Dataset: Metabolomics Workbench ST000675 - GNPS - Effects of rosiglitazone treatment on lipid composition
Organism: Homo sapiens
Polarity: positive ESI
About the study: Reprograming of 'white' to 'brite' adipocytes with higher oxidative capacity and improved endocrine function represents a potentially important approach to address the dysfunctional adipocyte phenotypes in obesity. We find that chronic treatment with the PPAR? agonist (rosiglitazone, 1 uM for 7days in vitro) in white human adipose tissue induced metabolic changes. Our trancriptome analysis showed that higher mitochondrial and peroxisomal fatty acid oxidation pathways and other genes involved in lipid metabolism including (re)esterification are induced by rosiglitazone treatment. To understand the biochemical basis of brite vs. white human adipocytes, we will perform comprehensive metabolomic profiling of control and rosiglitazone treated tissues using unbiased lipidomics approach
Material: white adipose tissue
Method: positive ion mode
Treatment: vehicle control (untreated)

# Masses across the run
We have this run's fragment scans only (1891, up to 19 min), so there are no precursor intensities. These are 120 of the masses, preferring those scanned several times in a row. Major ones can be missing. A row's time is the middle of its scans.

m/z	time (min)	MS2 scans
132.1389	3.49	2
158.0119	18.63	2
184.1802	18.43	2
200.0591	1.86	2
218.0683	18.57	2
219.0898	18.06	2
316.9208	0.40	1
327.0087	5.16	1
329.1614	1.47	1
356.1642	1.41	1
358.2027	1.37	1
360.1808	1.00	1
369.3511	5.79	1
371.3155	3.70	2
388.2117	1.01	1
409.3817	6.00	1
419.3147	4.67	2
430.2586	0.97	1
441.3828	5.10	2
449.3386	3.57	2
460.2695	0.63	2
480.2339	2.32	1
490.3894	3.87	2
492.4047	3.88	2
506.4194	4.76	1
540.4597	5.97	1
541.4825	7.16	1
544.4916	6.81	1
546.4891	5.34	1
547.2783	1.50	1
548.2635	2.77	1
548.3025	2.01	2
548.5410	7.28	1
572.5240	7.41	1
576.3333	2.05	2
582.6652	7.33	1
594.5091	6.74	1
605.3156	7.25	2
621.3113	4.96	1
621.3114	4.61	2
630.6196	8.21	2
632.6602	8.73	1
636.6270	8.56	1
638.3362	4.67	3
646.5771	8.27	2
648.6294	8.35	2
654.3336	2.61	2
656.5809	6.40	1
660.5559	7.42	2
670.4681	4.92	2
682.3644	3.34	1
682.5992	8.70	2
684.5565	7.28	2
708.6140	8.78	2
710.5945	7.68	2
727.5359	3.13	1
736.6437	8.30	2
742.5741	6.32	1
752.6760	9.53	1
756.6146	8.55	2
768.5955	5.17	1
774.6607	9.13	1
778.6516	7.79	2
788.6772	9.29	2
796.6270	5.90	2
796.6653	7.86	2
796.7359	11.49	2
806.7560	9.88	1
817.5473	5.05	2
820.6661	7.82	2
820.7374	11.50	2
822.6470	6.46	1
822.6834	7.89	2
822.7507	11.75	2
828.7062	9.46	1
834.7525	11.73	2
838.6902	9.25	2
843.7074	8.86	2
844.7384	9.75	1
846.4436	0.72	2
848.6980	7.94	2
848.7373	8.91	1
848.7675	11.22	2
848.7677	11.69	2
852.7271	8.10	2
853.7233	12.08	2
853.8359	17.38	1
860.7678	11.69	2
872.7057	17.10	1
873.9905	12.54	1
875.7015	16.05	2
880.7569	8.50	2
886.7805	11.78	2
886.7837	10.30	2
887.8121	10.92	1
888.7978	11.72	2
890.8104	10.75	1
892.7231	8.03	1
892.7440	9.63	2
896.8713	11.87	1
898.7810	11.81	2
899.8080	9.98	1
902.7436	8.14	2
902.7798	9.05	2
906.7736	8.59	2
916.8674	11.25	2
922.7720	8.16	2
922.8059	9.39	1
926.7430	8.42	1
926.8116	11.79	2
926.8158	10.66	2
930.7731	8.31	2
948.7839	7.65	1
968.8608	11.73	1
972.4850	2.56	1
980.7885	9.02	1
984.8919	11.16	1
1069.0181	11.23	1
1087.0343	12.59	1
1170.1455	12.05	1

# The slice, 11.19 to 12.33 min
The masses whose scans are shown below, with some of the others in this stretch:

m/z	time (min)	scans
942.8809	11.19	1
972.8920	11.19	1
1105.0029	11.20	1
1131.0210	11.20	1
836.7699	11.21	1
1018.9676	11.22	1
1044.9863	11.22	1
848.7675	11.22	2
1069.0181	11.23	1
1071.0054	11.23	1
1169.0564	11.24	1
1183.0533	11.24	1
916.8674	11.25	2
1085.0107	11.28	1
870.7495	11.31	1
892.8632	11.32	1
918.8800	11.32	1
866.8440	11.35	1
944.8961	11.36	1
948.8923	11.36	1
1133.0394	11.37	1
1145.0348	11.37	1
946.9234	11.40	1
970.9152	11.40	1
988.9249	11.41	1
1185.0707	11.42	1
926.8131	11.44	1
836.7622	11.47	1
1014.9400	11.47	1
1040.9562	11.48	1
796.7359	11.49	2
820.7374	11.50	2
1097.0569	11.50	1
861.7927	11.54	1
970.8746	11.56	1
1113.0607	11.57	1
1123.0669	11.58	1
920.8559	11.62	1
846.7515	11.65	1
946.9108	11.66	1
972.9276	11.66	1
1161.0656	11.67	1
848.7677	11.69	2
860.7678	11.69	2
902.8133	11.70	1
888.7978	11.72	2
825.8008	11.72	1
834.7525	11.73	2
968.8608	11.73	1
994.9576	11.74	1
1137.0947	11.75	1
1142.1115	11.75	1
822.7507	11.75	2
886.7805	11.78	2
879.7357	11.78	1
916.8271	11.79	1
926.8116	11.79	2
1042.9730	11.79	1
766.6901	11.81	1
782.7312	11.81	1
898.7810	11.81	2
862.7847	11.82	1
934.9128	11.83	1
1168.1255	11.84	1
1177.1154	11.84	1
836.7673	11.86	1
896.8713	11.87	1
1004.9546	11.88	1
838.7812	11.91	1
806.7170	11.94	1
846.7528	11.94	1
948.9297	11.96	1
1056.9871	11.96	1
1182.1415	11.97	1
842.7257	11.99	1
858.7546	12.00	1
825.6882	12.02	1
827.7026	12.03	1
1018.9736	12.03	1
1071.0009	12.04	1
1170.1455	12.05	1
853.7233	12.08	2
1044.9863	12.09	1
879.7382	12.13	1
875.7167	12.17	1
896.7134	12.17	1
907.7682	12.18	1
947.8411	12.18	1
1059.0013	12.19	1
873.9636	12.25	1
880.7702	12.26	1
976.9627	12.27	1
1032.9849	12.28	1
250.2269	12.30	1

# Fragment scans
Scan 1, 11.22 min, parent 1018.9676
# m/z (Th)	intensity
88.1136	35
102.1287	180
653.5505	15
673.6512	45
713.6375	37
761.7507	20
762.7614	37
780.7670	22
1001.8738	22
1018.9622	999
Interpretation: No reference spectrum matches. No confident formula. Fragments with one fitting formula: 102.1287 C6H16N+, 88.1136 C5H14N+.

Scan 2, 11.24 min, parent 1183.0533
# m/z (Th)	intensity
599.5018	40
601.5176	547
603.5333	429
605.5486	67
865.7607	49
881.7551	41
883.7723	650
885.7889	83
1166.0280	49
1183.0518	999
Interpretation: C75H140NO8+; most likely C75H136O8 as [M+NH4]+. No structure assigned.

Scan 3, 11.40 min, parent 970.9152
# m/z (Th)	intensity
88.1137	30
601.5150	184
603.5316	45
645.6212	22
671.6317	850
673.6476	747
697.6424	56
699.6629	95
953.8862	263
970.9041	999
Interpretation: Best ion formula, uncertain: C63H120NO5+. This ion alone may not settle the call.
Peak assignments:
  601.5150 C39H69O4+
  603.5316 C39H71O4+
  671.6317 C45H83O3+
  673.6476 C45H85O3+
  699.6629 C47H87O3+
  953.8862 C63H117O5+ loss of NH3

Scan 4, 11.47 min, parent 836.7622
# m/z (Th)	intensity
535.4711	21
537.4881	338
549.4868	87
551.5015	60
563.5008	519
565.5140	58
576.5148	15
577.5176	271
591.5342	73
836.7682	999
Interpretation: C52H102NO6+; most likely C52H98O6 as [M+NH4]+. No structure assigned.
Peak assignments:
  535.4711 C34H63O4+
  537.4881 C34H65O4+
  549.4868 C35H65O4+
  551.5015 C35H67O4+
  563.5008 C36H67O4+
  565.5140 C36H69O4+
  577.5176 C37H69O4+
  591.5342 C38H71O4+
  836.7682 C52H102NO6+ (precursor)

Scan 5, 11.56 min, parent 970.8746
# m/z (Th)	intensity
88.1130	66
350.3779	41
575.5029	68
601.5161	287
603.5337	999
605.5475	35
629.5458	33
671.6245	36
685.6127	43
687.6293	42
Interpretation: C62H116NO6+; most likely C62H112O6 as [M+NH4]+. No structure assigned.
Peak assignments:
  350.3779 C24H48N+
  575.5029 C37H67O4+
  601.5161 C39H69O4+
  603.5337 C39H71O4+
  685.6127 C45H81O4+
  687.6293 C45H83O4+

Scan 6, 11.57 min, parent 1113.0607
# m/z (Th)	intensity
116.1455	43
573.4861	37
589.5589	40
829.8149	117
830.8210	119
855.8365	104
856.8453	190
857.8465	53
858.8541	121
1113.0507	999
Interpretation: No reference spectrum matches. No confident formula.

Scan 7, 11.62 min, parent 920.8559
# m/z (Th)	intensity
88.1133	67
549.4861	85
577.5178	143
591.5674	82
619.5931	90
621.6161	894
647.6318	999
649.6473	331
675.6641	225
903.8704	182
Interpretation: Best ion formula, uncertain: C58H114NO6+.
Peak assignments:
  549.4861 C35H65O4+
  577.5178 C37H69O4+
  591.5674 C39H75O3+
  621.6161 C41H81O3+
  647.6318 C43H83O3+
  649.6473 C43H85O3+
  675.6641 C45H87O3+

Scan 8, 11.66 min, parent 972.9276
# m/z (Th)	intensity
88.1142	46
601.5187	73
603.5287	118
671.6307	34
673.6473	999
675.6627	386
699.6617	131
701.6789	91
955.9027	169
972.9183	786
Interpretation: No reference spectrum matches. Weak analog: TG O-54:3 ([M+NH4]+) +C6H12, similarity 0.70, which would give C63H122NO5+. No confident formula. Precursor loses NH3 to 955.9027.

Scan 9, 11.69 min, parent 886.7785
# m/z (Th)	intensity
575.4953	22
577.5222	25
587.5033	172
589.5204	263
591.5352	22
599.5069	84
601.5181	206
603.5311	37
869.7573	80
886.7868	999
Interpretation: C56H104NO6+; most likely C56H100O6 as [M+NH4]+. No structure assigned. Likely class: Glycerolipids.
Peak assignments:
  577.5222 C37H69O4+
  587.5033 C38H67O4+
  589.5204 C38H69O4+
  591.5352 C38H71O4+
  599.5069 C39H67O4+
  601.5181 C39H69O4+
  603.5311 C39H71O4+
  869.7573 C56H101O6+ loss of NH3
  886.7868 C56H104NO6+ (precursor)

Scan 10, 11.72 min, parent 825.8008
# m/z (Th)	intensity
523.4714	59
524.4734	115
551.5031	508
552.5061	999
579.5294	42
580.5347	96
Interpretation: Best ion formula, uncertain: C52H106NO5+. The selected precursor is its M+1 isotope peak.

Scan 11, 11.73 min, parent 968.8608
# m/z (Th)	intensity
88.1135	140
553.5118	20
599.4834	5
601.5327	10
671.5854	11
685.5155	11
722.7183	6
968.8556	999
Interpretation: Best ion formula, uncertain: C62H114NO6+.
Peak assignments:
  722.7183 C50H92NO+
  968.8556 C62H114NO6+ (precursor)

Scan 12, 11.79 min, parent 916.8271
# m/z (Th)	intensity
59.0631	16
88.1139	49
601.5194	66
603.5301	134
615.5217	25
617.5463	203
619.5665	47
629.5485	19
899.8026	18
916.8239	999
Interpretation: Best ion formula, uncertain: C56H111NNaO6+. This ion alone may not settle the call.
Peak assignments:
  601.5194 C37H70NaO4+
  603.5301 C37H72NaO4+
  617.5463 C38H74NaO4+
  629.5485 C39H74NaO4+
  899.8026 C56H108NaO6+ loss of NH3
  916.8239 C56H111NNaO6+ (precursor)

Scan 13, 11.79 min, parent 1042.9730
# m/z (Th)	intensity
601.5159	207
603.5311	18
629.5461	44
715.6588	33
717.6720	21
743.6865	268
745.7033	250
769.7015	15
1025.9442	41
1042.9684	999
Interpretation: Best ion formula, uncertain: C67H128NO6+.
Peak assignments:
  601.5159 C39H69O4+
  603.5311 C39H71O4+
  629.5461 C41H73O4+
  715.6588 C47H87O4+
  717.6720 C47H89O4+
  743.6865 C49H91O4+
  745.7033 C49H93O4+
  769.7015 C51H93O4+
  1025.9442 C67H125O6+ loss of NH3
  1042.9684 C67H128NO6+ (precursor)

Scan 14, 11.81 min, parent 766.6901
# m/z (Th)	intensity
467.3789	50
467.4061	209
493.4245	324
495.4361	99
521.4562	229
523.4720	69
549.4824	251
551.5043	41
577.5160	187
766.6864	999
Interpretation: Level 3: TG 44:1 | C47H88O6 | [M+NH4]+. Only the total of carbons and double bonds is known.
Peak assignments:
  467.4061 C29H55O4+
  493.4245 C31H57O4+
  521.4562 C33H61O4+
  523.4720 C33H63O4+
  551.5043 C35H67O4+
  577.5160 C37H69O4+
  766.6864 C47H92NO6+ (precursor)

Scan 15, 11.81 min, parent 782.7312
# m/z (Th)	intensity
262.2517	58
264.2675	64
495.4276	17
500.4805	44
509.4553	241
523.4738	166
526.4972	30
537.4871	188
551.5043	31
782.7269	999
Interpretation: Composition C48H96NO6+; not identified further. Likely class: Glycerolipids.
Peak assignments:
  262.2517 C18H32N+
  264.2675 C18H34N+
  509.4553 C32H61O4+
  523.4738 C33H63O4+
  537.4871 C34H65O4+
  551.5043 C35H67O4+
  782.7269 C48H96NO6+ (precursor)

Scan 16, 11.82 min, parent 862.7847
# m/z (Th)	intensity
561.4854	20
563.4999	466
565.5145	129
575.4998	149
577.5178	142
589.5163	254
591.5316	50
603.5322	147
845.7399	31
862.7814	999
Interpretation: triacylglycerol; TG 51:2; C54H100O6; [M+NH4]+.
Peak assignments:
  561.4854 C36H65O4+
  563.4999 C36H67O4+
  565.5145 C36H69O4+
  575.4998 C37H67O4+
  577.5178 C37H69O4+
  589.5163 C38H69O4+
  591.5316 C38H71O4+
  603.5322 C39H71O4+
  862.7814 C54H104NO6+ (precursor)

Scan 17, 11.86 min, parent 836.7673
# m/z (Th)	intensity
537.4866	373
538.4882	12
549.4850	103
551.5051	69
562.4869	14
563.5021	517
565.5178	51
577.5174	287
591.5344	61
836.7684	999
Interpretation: Lipid: TG 49:1 (C52H98O6, [M+NH4]+).
Peak assignments:
  537.4866 C34H65O4+
  549.4850 C35H65O4+
  551.5051 C35H67O4+
  563.5021 C36H67O4+
  565.5178 C36H69O4+
  577.5174 C37H69O4+
  591.5344 C38H71O4+
  836.7684 C52H102NO6+ (precursor)

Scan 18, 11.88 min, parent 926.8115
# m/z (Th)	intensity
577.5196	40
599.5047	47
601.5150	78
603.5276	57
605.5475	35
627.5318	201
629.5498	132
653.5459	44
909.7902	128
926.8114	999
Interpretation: Composition C59H108NO6+; not identified further.
Peak assignments:
  577.5196 C37H69O4+
  599.5047 C39H67O4+
  601.5150 C39H69O4+
  605.5475 C39H73O4+
  627.5318 C41H71O4+
  629.5498 C41H73O4+
  653.5459 C43H73O4+
  909.7902 C59H105O6+ loss of NH3
  926.8114 C59H108NO6+ (precursor)

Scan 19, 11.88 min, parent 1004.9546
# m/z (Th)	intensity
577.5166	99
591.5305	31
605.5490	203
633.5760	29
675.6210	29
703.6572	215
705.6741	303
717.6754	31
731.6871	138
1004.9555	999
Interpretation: [M+NH4]+ of TG 61:1, C64H122O6 (rule-based lipid annotation).
Peak assignments:
  577.5166 C37H69O4+
  591.5305 C38H71O4+
  605.5490 C39H73O4+
  633.5760 C41H77O4+
  703.6572 C46H87O4+
  705.6741 C46H89O4+
  717.6754 C47H89O4+
  731.6871 C48H91O4+
  1004.9555 C64H126NO6+ (precursor)

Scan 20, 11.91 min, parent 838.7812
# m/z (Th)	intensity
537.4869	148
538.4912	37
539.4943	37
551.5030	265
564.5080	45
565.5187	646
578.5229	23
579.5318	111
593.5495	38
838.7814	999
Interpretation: [M+NH4]+ of TG 49:0, C52H100O6 (rule-based lipid annotation).
Peak assignments:
  537.4869 C34H65O4+
  551.5030 C35H67O4+
  565.5187 C36H69O4+
  579.5318 C37H71O4+
  593.5495 C38H73O4+
  838.7814 C52H104NO6+ (precursor)

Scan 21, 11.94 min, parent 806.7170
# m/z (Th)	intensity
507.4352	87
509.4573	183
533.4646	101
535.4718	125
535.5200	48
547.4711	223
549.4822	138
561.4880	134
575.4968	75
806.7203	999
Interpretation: The ion is best explained as C50H96NO6+.
Peak assignments:
  509.4573 C32H61O4+
  535.4718 C34H63O4+
  547.4711 C35H63O4+
  561.4880 C36H65O4+
  806.7203 C50H96NO6+ (precursor)

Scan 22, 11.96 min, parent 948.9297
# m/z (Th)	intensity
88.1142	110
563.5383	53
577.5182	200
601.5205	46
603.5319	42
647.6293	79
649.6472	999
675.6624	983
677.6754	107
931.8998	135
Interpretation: Composition C61H122NO5+; not identified further. Likely class: Glycerolipids.
Peak assignments:
  563.5383 C37H71O3+
  647.6293 C43H83O3+
  649.6472 C43H85O3+
  675.6624 C45H87O3+
  677.6754 C45H89O3+
  931.8998 C61H119O5+ loss of NH3

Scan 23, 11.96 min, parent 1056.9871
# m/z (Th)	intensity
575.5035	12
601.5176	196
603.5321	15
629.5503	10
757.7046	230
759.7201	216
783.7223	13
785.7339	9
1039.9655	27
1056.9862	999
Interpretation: Best ion formula, uncertain: C68H130NO6+.
Peak assignments:
  601.5176 C39H69O4+
  603.5321 C39H71O4+
  629.5503 C41H73O4+
  757.7046 C50H93O4+
  759.7201 C50H95O4+
  783.7223 C52H95O4+
  1039.9655 C68H127O6+ loss of NH3
  1056.9862 C68H130NO6+ (precursor)

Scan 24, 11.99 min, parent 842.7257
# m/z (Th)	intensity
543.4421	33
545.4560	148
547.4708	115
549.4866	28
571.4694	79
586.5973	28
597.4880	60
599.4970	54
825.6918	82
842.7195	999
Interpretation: Composition C53H96NO6+; not identified further.
Peak assignments:
  543.4421 C35H59O4+
  545.4560 C35H61O4+
  547.4708 C35H63O4+
  549.4866 C35H65O4+
  571.4694 C37H63O4+
  586.5973 C40H76NO+
  597.4880 C39H65O4+
  825.6918 C53H93O6+ loss of NH3
  842.7195 C53H96NO6+ (precursor)

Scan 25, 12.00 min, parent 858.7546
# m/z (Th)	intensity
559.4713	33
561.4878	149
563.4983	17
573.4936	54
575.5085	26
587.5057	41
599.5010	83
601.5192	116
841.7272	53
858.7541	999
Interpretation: [M+NH4]+ of TG 51:4, C54H96O6 (rule-based lipid annotation). Only the total of carbons and double bonds is known.
Peak assignments:
  559.4713 C36H63O4+
  561.4878 C36H65O4+
  563.4983 C36H67O4+
  573.4936 C37H65O4+
  575.5085 C37H67O4+
  587.5057 C38H67O4+
  599.5010 C39H67O4+
  601.5192 C39H69O4+
  841.7272 C54H97O6+ loss of NH3
  858.7541 C54H100NO6+ (precursor)

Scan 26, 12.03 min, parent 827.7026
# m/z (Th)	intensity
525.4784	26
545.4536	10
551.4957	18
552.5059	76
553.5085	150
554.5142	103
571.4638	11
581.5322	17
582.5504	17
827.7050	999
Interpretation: Best ion formula, uncertain: C53H93O6+. The selected precursor is its M+2 isotope peak.

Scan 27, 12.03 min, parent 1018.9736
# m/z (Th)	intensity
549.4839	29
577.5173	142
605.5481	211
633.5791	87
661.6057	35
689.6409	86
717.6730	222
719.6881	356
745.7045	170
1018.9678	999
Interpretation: Level 3: TG 62:1 | C65H124O6 | [M+NH4]+.
Peak assignments:
  577.5173 C37H69O4+
  605.5481 C39H73O4+
  633.5791 C41H77O4+
  689.6409 C45H85O4+
  717.6730 C47H89O4+
  719.6881 C47H91O4+
  745.7045 C49H93O4+
  1018.9678 C65H128NO6+ (precursor)

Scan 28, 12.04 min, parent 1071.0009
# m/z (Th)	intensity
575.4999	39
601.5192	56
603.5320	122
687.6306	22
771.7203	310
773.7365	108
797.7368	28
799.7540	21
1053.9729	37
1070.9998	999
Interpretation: Best ion formula, uncertain: C69H132NO6+.
Peak assignments:
  601.5192 C39H69O4+
  603.5320 C39H71O4+
  687.6306 C45H83O4+
  771.7203 C51H95O4+
  773.7365 C51H97O4+
  797.7368 C53H97O4+
  799.7540 C53H99O4+
  1053.9729 C69H129O6+ loss of NH3
  1070.9998 C69H132NO6+ (precursor)

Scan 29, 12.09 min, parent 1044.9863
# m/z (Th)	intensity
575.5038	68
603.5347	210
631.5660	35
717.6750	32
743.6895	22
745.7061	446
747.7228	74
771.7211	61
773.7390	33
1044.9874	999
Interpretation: Best ion formula, uncertain: C67H130NO6+.
Peak assignments:
  575.5038 C37H67O4+
  603.5347 C39H71O4+
  631.5660 C41H75O4+
  717.6750 C47H89O4+
  743.6895 C49H91O4+
  745.7061 C49H93O4+
  747.7228 C49H95O4+
  771.7211 C51H95O4+
  773.7390 C51H97O4+
  1044.9874 C67H130NO6+ (precursor)

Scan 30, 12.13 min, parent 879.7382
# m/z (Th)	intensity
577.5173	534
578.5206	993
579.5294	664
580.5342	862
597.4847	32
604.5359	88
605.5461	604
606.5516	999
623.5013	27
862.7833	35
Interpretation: Best ion formula, uncertain: C55H100NaO6+. This spectrum alone may not be enough to confirm it.

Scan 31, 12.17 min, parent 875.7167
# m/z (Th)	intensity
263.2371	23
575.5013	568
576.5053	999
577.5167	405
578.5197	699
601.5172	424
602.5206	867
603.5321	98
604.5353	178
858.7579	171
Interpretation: Best ion formula, uncertain: C55H96NaO6+.

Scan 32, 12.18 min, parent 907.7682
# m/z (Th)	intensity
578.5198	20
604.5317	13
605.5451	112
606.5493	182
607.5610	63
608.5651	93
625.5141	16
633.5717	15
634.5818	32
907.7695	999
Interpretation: Composition C57H104NaO6+; not identified further. This ion alone may not settle the call.

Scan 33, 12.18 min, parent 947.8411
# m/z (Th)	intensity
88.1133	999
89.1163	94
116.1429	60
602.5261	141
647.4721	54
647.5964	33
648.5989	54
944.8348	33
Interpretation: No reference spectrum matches. No confident formula. Fragments with one fitting formula: 116.1429 C7H18N+, 88.1133 C5H14N+.

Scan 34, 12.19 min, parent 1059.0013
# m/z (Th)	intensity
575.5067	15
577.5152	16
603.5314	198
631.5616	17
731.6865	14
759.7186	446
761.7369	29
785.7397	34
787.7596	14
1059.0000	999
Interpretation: Best ion formula, uncertain: C68H132NO6+.
Peak assignments:
  603.5314 C39H71O4+
  759.7186 C50H95O4+
  761.7369 C50H97O4+
  785.7397 C52H97O4+
  1059.0000 C68H132NO6+ (precursor)

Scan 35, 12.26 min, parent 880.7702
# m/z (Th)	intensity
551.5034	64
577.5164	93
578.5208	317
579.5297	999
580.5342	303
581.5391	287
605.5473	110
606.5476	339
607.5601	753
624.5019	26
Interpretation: Best ion formula, uncertain: C57H102NO5+. This ion alone may not settle the call.
Peak assignments:
  551.5034 C35H67O4+
  577.5164 C37H69O4+
  578.5208 C36H68NO4+
  579.5297 C37H71O4+
  605.5473 C39H73O4+
  606.5476 C38H72NO4+

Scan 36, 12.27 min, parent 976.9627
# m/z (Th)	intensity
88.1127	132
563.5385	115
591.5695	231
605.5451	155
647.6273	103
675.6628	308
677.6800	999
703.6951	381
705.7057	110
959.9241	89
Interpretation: Best ion formula, uncertain: C63H126NO5+.
Peak assignments:
  563.5385 C37H71O3+
  591.5695 C39H75O3+
  675.6628 C45H87O3+
  677.6800 C45H89O3+
  703.6951 C47H91O3+
  705.7057 C47H93O3+

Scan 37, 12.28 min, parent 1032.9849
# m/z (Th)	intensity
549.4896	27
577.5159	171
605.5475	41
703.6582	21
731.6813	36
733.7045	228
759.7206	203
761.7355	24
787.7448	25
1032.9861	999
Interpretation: Best ion formula, uncertain: C66H130NO6+.
Peak assignments:
  577.5159 C37H69O4+
  605.5475 C39H73O4+
  703.6582 C46H87O4+
  733.7045 C48H93O4+
  759.7206 C50H95O4+
  761.7355 C50H97O4+
  1032.9861 C66H130NO6+ (precursor)

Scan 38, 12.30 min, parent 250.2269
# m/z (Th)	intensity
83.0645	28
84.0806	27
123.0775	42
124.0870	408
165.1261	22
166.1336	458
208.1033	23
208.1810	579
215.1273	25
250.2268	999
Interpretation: C15H28N3+; most likely C15H27N3 as [M+H]+. No structure assigned.
Peak assignments:
  84.0806 C5H10N+
  124.0870 C6H10N3+
  166.1336 C9H16N3+ loss of C6H12
  208.1810 C12H22N3+ loss of C3H6
  250.2268 C15H28N3+ (precursor)

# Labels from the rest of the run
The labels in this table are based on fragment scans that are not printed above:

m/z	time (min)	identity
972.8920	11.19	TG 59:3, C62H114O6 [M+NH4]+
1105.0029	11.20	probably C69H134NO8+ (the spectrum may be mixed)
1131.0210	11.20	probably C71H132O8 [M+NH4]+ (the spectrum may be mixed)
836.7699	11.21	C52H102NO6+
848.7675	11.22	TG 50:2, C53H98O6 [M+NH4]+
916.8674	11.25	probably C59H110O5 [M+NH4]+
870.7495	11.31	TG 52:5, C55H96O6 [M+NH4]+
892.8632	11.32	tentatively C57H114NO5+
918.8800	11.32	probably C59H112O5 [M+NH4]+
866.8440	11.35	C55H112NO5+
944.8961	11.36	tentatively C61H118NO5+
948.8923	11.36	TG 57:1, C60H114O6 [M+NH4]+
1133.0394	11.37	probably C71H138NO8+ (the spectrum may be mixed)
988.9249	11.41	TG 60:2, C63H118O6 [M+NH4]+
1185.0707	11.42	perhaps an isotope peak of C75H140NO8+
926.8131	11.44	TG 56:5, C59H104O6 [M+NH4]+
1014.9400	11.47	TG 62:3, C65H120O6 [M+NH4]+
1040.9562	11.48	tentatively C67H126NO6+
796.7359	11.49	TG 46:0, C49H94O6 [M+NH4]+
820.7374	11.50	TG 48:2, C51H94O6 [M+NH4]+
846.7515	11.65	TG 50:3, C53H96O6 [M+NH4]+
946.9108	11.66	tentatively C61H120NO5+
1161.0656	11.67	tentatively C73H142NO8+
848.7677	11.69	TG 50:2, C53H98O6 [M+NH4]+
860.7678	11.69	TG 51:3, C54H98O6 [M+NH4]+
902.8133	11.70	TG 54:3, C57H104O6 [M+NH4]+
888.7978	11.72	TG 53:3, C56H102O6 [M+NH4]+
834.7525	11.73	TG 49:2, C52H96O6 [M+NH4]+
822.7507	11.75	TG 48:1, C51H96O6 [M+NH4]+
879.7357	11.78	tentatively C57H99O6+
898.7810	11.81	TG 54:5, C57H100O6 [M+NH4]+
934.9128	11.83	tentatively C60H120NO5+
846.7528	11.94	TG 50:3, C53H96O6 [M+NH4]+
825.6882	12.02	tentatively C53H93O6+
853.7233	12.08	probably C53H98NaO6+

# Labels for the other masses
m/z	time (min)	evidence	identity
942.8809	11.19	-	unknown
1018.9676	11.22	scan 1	unknown
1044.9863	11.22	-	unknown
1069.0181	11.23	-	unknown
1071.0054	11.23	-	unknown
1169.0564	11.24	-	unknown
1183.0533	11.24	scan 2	probably C75H136O8 [M+NH4]+
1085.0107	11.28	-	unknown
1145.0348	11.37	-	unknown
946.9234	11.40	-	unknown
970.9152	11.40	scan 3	tentatively C63H120NO5+
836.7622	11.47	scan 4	probably C52H98O6 [M+NH4]+
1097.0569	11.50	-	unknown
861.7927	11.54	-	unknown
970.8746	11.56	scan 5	probably C62H112O6 [M+NH4]+
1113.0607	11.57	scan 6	unknown
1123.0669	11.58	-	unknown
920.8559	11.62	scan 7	tentatively C58H114NO6+
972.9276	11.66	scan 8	unknown
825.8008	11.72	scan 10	perhaps an isotope peak of C52H106NO5+
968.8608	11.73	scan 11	tentatively C62H114NO6+
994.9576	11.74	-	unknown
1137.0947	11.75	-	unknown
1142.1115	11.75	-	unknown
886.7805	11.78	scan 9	probably C56H100O6 [M+NH4]+
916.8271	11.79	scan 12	tentatively C56H111NNaO6+
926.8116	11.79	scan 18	C59H108NO6+
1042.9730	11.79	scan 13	tentatively C67H128NO6+
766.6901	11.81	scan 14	TG 44:1, C47H88O6 [M+NH4]+
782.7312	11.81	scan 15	C48H96NO6+
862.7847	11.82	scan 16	TG 51:2, C54H100O6 [M+NH4]+
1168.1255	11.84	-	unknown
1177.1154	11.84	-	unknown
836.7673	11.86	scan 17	TG 49:1, C52H98O6 [M+NH4]+
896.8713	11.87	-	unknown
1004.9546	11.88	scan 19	TG 61:1, C64H122O6 [M+NH4]+
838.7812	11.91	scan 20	TG 49:0, C52H100O6 [M+NH4]+
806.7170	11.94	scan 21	C50H96NO6+
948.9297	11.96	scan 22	C61H122NO5+
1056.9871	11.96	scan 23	tentatively C68H130NO6+
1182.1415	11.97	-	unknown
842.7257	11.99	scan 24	C53H96NO6+
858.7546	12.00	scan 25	TG 51:4, C54H96O6 [M+NH4]+
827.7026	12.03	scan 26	perhaps an isotope peak of C53H93O6+
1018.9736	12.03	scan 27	TG 62:1, C65H124O6 [M+NH4]+
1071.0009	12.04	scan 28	tentatively C69H132NO6+
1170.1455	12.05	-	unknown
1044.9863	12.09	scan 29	tentatively C67H130NO6+
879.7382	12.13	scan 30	tentatively C55H100NaO6+
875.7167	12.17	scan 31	tentatively C55H96NaO6+
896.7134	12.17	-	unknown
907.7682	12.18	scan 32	probably C57H104NaO6+
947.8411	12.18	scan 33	unknown
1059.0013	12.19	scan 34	tentatively C68H132NO6+
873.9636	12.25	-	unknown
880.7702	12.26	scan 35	tentatively C57H102NO5+
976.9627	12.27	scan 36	tentatively C63H126NO5+
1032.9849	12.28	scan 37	tentatively C66H130NO6+
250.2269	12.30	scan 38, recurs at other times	probably C15H27N3 [M+H]+ (perhaps background, or a peak's tail)